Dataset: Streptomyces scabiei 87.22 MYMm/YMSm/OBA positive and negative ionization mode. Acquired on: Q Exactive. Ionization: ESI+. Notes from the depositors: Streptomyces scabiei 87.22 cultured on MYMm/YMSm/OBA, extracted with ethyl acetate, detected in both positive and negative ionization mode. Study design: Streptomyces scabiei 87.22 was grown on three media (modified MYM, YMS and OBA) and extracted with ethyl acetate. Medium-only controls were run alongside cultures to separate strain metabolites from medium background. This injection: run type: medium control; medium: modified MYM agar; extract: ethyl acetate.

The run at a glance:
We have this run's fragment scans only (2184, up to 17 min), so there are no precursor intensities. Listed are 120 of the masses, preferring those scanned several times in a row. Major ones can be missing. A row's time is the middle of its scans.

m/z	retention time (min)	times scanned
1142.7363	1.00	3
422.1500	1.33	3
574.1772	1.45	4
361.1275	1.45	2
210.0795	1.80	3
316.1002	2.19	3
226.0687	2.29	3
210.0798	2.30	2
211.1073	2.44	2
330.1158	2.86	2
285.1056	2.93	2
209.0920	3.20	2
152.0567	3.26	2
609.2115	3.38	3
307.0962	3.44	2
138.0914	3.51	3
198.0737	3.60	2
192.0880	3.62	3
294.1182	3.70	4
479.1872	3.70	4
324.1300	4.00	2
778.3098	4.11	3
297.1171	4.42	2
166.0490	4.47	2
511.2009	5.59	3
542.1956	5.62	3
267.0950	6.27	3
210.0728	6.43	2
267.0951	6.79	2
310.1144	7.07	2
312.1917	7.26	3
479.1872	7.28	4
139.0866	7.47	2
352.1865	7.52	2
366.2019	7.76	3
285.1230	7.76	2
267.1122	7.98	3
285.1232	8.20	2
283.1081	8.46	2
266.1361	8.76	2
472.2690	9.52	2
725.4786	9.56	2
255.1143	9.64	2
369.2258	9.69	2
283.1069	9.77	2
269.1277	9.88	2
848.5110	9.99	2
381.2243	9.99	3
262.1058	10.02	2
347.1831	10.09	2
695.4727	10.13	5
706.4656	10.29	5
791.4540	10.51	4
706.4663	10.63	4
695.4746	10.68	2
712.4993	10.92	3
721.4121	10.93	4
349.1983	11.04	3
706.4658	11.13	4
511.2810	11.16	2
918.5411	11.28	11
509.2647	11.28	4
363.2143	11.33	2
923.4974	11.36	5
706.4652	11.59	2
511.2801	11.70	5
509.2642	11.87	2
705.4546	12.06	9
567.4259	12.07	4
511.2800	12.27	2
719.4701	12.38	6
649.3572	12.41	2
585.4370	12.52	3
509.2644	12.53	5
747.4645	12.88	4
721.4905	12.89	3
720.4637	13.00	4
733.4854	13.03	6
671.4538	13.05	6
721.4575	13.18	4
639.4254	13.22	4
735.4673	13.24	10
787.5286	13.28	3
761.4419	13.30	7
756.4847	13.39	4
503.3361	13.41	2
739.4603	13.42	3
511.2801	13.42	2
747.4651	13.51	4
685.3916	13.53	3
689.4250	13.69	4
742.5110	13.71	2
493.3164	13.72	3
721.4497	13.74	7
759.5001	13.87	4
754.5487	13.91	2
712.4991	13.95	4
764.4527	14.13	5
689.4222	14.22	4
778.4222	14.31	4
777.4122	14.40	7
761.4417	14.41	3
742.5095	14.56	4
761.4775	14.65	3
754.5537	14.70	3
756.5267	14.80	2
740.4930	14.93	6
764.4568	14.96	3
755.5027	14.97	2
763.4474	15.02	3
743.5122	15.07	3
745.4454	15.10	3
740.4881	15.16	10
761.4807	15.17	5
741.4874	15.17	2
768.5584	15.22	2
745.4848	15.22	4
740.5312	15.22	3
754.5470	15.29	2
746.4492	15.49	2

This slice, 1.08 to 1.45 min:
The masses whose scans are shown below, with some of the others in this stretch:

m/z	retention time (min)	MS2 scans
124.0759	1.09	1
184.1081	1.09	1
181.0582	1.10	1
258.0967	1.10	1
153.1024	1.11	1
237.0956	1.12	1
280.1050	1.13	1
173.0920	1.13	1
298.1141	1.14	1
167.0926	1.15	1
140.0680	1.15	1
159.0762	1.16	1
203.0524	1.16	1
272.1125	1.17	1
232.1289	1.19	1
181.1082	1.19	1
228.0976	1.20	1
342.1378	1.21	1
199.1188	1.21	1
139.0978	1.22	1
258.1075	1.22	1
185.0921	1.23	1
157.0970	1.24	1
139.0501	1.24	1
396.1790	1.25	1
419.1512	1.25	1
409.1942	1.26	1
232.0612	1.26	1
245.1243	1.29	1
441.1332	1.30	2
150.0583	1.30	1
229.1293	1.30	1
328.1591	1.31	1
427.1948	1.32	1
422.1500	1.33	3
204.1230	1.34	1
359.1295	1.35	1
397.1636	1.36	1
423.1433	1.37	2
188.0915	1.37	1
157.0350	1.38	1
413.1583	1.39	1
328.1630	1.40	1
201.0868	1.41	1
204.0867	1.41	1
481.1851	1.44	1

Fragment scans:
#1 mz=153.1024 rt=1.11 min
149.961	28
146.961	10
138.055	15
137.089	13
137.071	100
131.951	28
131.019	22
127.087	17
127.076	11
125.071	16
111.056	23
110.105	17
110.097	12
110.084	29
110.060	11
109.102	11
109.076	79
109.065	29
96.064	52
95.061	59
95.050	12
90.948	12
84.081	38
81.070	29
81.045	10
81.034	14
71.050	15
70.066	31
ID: Best ion formula, uncertain: C8H13N2O+.
Fragment ions:
- 137.071 C7H9N2O+ (CH4 lost)
- 127.087 C6H11N2O+ (C2H2 lost)
- 125.071 C6H9N2O+ (C2H4 lost)
- 111.056 C5H7N2O+ (C3H6 lost)
- 110.097 C7H12N+ (HNCO lost)
- 110.060 C6H8NO+ (C2H5N lost)
- 109.076 C6H9N2+ (C2H4O lost)
- 109.065 C7H9O+ (CH4N2 lost)
- 95.061 C5H7N2+ (C3H6O lost)
- 95.050 C6H7O+ (C2H6N2 lost)
- 84.081 C5H10N+ (C3H3NO lost)
- 81.070 C6H9+ (C2H4N2O lost)
- 81.045 C4H5N2+ (C4H8O lost)
- 81.034 C5H5O+ (C3H8N2 lost)
- 71.050 C4H7O+ (C4H6N2 lost)
- 70.066 C4H8N+ (C4H5NO lost)

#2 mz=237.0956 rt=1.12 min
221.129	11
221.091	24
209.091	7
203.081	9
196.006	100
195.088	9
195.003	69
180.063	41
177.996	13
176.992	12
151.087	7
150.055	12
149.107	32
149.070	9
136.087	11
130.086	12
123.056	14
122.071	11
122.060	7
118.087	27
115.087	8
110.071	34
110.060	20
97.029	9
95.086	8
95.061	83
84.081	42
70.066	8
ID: C8H14N4NaO3+; most likely C8H14N4O3 as [M+Na]+. No structure assigned. Another ion of the same compound would help confirm this.
Fragment ions:
- 195.088 C8H11N4O2+
- 180.063 C7H11NNaO3+ (CH3N3 lost)
- 151.087 C8H11N2O+ (H3N2NaO2 lost)
- 149.070 C8H9N2O+
- 136.087 C7H10N3+ (CH4NNaO3 lost)
- 130.086 C6H12NO2+ (C2H2N3NaO lost)
- 123.056 C6H7N2O+ (C2H7N2NaO2 lost)
- 122.071 C6H8N3+ (C2H6NNaO3 lost)
- 122.060 C7H8NO+ (CH6N3NaO2 lost)
- 118.087 C5H12NO2+ (C3H2N3NaO lost)
- 115.087 C5H11N2O+ (C3H3N2NaO2 lost)
- 110.071 C5H8N3+ (C3H6NNaO3 lost)
- 110.060 C6H8NO+ (C2H6N3NaO2 lost)
- 97.029 C5H5O2+ (C3H9N4NaO lost)
- 95.061 C5H7N2+ (C3H7N2NaO3 lost)
- 84.081 C5H10N+ (C3H4N3NaO3 lost)
- 70.066 C4H8N+ (C4H6N3NaO3 lost)

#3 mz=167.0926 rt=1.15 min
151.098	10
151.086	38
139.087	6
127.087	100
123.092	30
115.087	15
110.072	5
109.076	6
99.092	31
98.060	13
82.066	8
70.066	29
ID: Best ion formula, uncertain: C7H11N4O+.
Fragment ions:
- 127.087 C6H11N2O+ (CN2 lost)
- 110.072 C5H8N3+ (C2H3NO lost)
- 109.076 C6H9N2+ (CH2N2O lost)
- 99.092 C5H11N2+ (C2N2O lost)
- 98.060 C5H8NO+ (C2H3N3 lost)
- 82.066 C5H8N+ (C2H3N3O lost)
- 70.066 C4H8N+ (C3H3N3O lost)

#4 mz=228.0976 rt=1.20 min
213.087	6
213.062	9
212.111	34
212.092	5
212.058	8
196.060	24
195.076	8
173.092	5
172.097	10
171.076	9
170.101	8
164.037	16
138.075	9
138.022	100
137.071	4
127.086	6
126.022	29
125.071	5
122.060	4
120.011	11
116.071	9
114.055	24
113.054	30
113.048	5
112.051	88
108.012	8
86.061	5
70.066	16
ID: Best ion formula, uncertain: C9H14N3O4+. This spectrum alone may not be enough to confirm it.
Fragment ions:
- 173.092 C7H13N2O3+ (C2HNO lost)
- 172.097 C8H14NO3+ (CN2O lost)
- 171.076 C7H11N2O3+ (C2H3NO lost)
- 137.071 C7H9N2O+ (C2H5NO3 lost)
- 127.086 C6H11N2O+ (C3H3NO3 lost)
- 125.071 C6H9N2O+ (C3H5NO3 lost)
- 122.060 C7H8NO+ (C2H6N2O3 lost)
- 116.071 C5H10NO2+ (C4H4N2O2 lost)
- 112.051 C4H6N3O+ (C5H8O3 lost)
- 86.061 C4H8NO+ (C5H6N2O3 lost)
- 70.066 C4H8N+ (C5H6N2O4 lost)
Possible structures for C9H13N3O4 [M+H]+ (probability):
- 0.37 Deoxycytidine, N=c1ccn(C2CC(O)C(CO)O2)c(O)n1
- 0.63 not listed

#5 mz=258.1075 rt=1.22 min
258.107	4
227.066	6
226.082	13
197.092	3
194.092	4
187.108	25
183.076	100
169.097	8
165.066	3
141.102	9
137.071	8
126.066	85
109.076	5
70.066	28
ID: Neutral losses: CH4O to 226.082, C2H5NO2 to 183.076, C5H8O4 to 126.066. Low-mass fragments fit 169.097 C8H13N2O2+, 141.102 C7H13N2O+, 137.071 C7H9N2O+, 126.066 C5H8N3O+.

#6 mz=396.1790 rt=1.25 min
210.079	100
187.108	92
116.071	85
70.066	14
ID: Candidate ion formulas, none certain: C15H30N3O7S+, score 0.08. Low-mass fragments fit 116.071 C5H10NO2+.

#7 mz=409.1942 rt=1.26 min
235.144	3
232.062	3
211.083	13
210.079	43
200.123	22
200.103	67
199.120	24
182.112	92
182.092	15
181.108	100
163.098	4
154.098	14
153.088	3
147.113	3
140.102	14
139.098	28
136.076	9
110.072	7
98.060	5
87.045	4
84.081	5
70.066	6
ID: Low-mass fragments fit 154.098 C7H12N3O+, 139.098 C6H11N4+, 136.076 C8H10NO+, 110.072 C5H8N3+, 98.060 C5H8NO+, 84.081 C5H10N+.

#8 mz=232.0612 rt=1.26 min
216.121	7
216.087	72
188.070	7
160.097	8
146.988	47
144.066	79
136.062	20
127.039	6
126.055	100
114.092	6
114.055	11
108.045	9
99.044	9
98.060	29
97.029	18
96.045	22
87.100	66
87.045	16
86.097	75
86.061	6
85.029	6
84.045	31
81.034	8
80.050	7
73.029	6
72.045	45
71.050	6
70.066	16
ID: Low-mass fragments fit 136.062 C5H6N5+, 126.055 C6H8NO2+, 108.045 C6H6NO+, 99.044 C5H7O2+, 97.029 C5H5O2+, 96.045 C5H6NO+, 85.029 C4H5O2+, 84.045 C4H6NO+, 81.034 C5H5O+, 80.050 C5H6N+.

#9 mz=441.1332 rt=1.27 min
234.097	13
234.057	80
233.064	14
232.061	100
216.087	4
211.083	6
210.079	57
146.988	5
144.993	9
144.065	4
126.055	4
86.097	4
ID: Best ion formula, uncertain: C14H30N2NaO8S2+. Class: Oxazinanes.
Fragment ions:
- 234.097 C9H16NO6+
- 210.079 C7H16NO4S+
- 144.993 C3H6NaO3S+
- 126.055 C6H8NO2+
- 86.097 C5H12N+

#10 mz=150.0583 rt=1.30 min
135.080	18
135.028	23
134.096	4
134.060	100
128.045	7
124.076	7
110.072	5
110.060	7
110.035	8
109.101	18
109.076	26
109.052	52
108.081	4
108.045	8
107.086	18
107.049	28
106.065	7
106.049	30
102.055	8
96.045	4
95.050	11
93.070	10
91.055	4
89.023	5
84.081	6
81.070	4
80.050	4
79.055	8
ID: Composition C5H12NO2S+; not identified further. This scan alone may not settle the call. Some main peaks are unassigned, so the spectrum may be mixed.

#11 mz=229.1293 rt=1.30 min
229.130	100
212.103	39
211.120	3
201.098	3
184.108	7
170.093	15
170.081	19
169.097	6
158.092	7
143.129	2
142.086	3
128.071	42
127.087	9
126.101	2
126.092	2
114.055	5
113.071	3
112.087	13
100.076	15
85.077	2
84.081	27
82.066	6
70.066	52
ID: C9H17N4O3+; most likely C9H16N4O3 as [M+H]+. No structure assigned. Class: Carboxylic acids and derivatives.
Fragment ions:
- 229.130 precursor
- 212.103 C9H14N3O3+ (NH3 lost)
- 211.120 C9H15N4O2+ (H2O lost)
- 201.098 C7H13N4O3+ (C2H4 lost)
- 184.108 C8H14N3O2+ (CH3NO lost)
- 170.093 C7H12N3O2+ (C2H5NO lost)
- 170.081 C8H12NO3+ (CH5N3 lost)
- 169.097 C8H13N2O2+ (CH4N2O lost)
- 158.092 C6H12N3O2+ (C3H5NO lost)
- 143.129 C6H15N4+ (C3H2O3 lost)
- 142.086 C7H12NO2+ (C2H5N3O lost)
- 128.071 C6H10NO2+ (C3H7N3O lost)
- 127.087 C6H11N2O+ (C3H6N2O2 lost)
- 114.055 C5H8NO2+ (C4H9N3O lost)
- 113.071 C5H9N2O+ (C4H8N2O2 lost)
- 112.087 C5H10N3+ (C4H7NO3 lost)
- 100.076 C5H10NO+ (C4H7N3O2 lost)
- 84.081 C5H10N+ (C4H7N3O3 lost)
- 82.066 C5H8N+ (C4H9N3O3 lost)
- 70.066 C4H8N+ (C5H9N3O3 lost)

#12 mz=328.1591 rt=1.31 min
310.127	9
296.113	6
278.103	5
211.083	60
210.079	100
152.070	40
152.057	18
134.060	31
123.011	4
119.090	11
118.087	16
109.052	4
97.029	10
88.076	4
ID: Low-mass fragments fit 152.070 C8H10NO2+, 118.087 C5H12NO2+, 97.029 C5H5O2+.

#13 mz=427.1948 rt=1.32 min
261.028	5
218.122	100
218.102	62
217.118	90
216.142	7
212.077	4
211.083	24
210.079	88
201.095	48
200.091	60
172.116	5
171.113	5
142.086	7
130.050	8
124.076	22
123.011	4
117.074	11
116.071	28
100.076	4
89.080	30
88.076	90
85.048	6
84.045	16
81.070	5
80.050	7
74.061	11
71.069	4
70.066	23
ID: Low-mass fragments fit 142.086 C7H12NO2+, 130.050 C5H8NO3+, 124.076 C7H10NO+, 116.071 C5H10NO2+, 88.076 C4H10NO+, 84.045 C4H6NO+, 81.070 C6H9+, 80.050 C5H6N+, 74.061 C3H8NO+.

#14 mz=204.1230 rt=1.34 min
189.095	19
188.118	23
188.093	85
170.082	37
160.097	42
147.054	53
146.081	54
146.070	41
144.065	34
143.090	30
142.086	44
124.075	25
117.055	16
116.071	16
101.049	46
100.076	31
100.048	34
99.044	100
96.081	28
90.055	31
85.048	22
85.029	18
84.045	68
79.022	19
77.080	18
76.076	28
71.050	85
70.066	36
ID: Composition C9H18NO4+; not identified further.
Fragment ions:
- 170.082 C8H12NO3+
- 160.097 C7H14NO3+ (C2H4O lost)
- 146.081 C6H12NO3+ (C3H6O lost)
- 144.065 C6H10NO3+ (C3H8O lost)
- 142.086 C7H12NO2+ (C2H6O2 lost)
- 124.075 C7H10NO+
- 117.055 C5H9O3+ (C4H9NO lost)
- 116.071 C5H10NO2+ (C4H8O2 lost)
- 100.076 C5H10NO+ (C4H8O3 lost)
- 99.044 C5H7O2+ (C4H11NO2 lost)
- 96.081 C6H10N+ (C3H8O4 lost)
- 90.055 C3H8NO2+ (C6H10O2 lost)
- 85.029 C4H5O2+ (C5H13NO2 lost)
- 84.045 C4H6NO+ (C5H12O3 lost)
- 76.076 C3H10NO+ (C6H8O3 lost)
- 71.050 C4H7O+ (C5H11NO3 lost)
- 70.066 C4H8N+ (C5H10O4 lost)

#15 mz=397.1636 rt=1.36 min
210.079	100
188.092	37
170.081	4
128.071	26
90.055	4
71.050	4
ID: Candidate ion formulas, none certain: C15H29N2O8S+, score 0.62. If C15H29N2O8S+: assigned ions: 210.079 C7H16NO4S+, 188.092 C8H14NO4+, 170.081 C8H12NO3+, 128.071 C6H10NO2+, 90.055 C3H8NO2+, 71.050 C4H7O+.

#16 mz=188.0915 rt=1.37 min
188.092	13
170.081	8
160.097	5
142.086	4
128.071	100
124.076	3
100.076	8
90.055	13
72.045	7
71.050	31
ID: C8H14NO4+; most likely C8H13NO4 as [M+H]+. No structure assigned.
Fragment ions:
- 188.092 precursor
- 170.081 C8H12NO3+ (H2O lost)
- 160.097 C7H14NO3+ (CO lost)
- 128.071 C6H10NO2+ (C2H4O2 lost)
- 100.076 C5H10NO+ (C3H4O3 lost)
- 90.055 C3H8NO2+ (C5H6O2 lost)
- 72.045 C3H6NO+ (C5H8O3 lost)
- 71.050 C4H7O+ (C4H7NO3 lost)

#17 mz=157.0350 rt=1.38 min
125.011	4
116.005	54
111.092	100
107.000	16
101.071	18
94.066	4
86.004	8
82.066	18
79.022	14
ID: Composition C4H13O2S2+; not identified further. This scan alone may not settle the call. Some main peaks are unassigned, so the spectrum may be mixed.

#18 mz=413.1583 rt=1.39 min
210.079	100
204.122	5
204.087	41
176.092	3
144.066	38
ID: Neutral losses: C8H13NO5 to 210.079. Low-mass fragments fit 144.066 C6H10NO3+.

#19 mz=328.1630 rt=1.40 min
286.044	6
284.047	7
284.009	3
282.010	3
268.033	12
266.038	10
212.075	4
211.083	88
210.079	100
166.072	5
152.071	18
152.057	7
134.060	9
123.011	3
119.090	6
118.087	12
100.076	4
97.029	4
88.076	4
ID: Low-mass fragments fit 152.071 C8H10NO2+, 118.087 C5H12NO2+.

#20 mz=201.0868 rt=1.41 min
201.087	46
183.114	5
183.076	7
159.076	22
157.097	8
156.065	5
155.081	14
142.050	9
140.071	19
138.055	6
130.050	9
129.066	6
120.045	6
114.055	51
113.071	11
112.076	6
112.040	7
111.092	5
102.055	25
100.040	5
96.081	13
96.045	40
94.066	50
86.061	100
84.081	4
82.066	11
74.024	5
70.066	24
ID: Composition C8H13N2O4+; not identified further.
Fragment ions:
- 201.087 precursor
- 183.076 C8H11N2O3+ (H2O lost)
- 159.076 C6H11N2O3+ (C2H2O lost)
- 157.097 C7H13N2O2+ (CO2 lost)
- 156.065 C7H10NO3+ (CH3NO lost)
- 155.081 C7H11N2O2+ (CH2O2 lost)
- 142.050 C6H8NO3+ (C2H5NO lost)
- 140.071 C7H10NO2+ (CH3NO2 lost)
- 138.055 C7H8NO2+ (CH5NO2 lost)
- 130.050 C5H8NO3+ (C3H5NO lost)
- 129.066 C5H9N2O2+ (C3H4O2 lost)
- 120.045 C7H6NO+
- 114.055 C5H8NO2+ (C3H5NO2 lost)
- 113.071 C5H9N2O+ (C3H4O3 lost)
- 112.076 C6H10NO+ (C2H3NO3 lost)
- 112.040 C5H6NO2+ (C3H7NO2 lost)
- 111.092 C6H11N2+ (C2H2O4 lost)
- 102.055 C4H8NO2+ (C4H5NO2 lost)
- 100.040 C4H6NO2+ (C4H7NO2 lost)
- 96.081 C6H10N+ (C2H3NO4 lost)
- 96.045 C5H6NO+ (C3H7NO3 lost)
- 94.066 C6H8N+ (C2H5NO4 lost)
- 86.061 C4H8NO+ (C4H5NO3 lost)
- 84.081 C5H10N+ (C3H3NO4 lost)
- 82.066 C5H8N+ (C3H5NO4 lost)
- 74.024 C2H4NO2+ (C6H9NO2 lost)
- 70.066 C4H8N+ (C4H5NO4 lost)
Possible structures for C8H12N2O4 [M+H]+ (probability):
- 0.16 NC(CC1CN2C(=O)CC2O1)C(=O)O
- 0.84 not listed

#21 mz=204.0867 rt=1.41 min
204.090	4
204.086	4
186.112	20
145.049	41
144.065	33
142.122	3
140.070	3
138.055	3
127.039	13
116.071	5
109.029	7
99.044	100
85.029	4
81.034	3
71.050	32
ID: Composition C8H14NO5+; not identified further.
Fragment ions:
- 204.086 precursor
- 145.049 C6H9O4+ (C2H5NO lost)
- 144.065 C6H10NO3+ (C2H4O2 lost)
- 127.039 C6H7O3+ (C2H7NO2 lost)
- 116.071 C5H10NO2+ (C3H4O3 lost)
- 109.029 C6H5O2+
- 99.044 C5H7O2+ (C3H7NO3 lost)
- 85.029 C4H5O2+ (C4H9NO3 lost)
- 71.050 C4H7O+ (C4H7NO4 lost)

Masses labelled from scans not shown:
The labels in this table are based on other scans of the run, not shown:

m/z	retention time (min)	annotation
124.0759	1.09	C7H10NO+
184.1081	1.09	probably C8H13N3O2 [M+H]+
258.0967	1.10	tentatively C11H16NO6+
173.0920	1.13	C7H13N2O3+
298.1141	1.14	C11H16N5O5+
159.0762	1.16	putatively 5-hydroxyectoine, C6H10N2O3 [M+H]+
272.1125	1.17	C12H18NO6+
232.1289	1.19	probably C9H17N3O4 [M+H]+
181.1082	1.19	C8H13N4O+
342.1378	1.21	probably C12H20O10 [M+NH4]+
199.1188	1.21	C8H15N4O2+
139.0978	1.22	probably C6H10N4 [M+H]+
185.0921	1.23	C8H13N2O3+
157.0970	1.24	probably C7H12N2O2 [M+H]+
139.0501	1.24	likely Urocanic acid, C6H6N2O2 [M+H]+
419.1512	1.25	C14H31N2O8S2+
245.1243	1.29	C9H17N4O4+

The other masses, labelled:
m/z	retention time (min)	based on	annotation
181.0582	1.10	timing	probably [M+Na]+ of the molecule that gives 159.0762 (putatively 5-hydroxyectoine)
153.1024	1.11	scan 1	tentatively C8H13N2O+
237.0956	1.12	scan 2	probably C8H14N4O3 [M+Na]+
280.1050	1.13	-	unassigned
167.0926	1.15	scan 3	tentatively C7H11N4O+
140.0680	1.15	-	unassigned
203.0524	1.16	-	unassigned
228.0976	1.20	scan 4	tentatively C9H14N3O4+
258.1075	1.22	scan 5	unassigned
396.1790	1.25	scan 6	unassigned
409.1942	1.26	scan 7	unassigned
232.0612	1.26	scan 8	unassigned
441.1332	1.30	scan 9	tentatively C14H30N2NaO8S2+
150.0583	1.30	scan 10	probably C5H12NO2S+ (the spectrum may be mixed)
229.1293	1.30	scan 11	probably C9H16N4O3 [M+H]+
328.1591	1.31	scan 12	unassigned
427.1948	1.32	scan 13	unassigned
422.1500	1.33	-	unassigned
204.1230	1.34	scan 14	C9H18NO4+
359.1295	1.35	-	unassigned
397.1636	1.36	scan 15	unassigned
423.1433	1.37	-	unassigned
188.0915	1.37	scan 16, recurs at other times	probably C8H13NO4 [M+H]+ (perhaps background, or a peak's tail)
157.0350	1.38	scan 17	probably C4H13O2S2+ (the spectrum may be mixed)
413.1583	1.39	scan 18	unassigned
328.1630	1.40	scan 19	unassigned
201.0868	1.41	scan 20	C8H13N2O4+
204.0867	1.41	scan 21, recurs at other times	C8H14NO5+ (perhaps background, or a peak's tail)
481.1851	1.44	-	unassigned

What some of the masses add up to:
- At 1.16 min, 2 masses probably come from one molecule, putatively 5-hydroxyectoine (C6H10N2O3): 159.0762 [M+H]+ and 181.0582 [M+Na]+.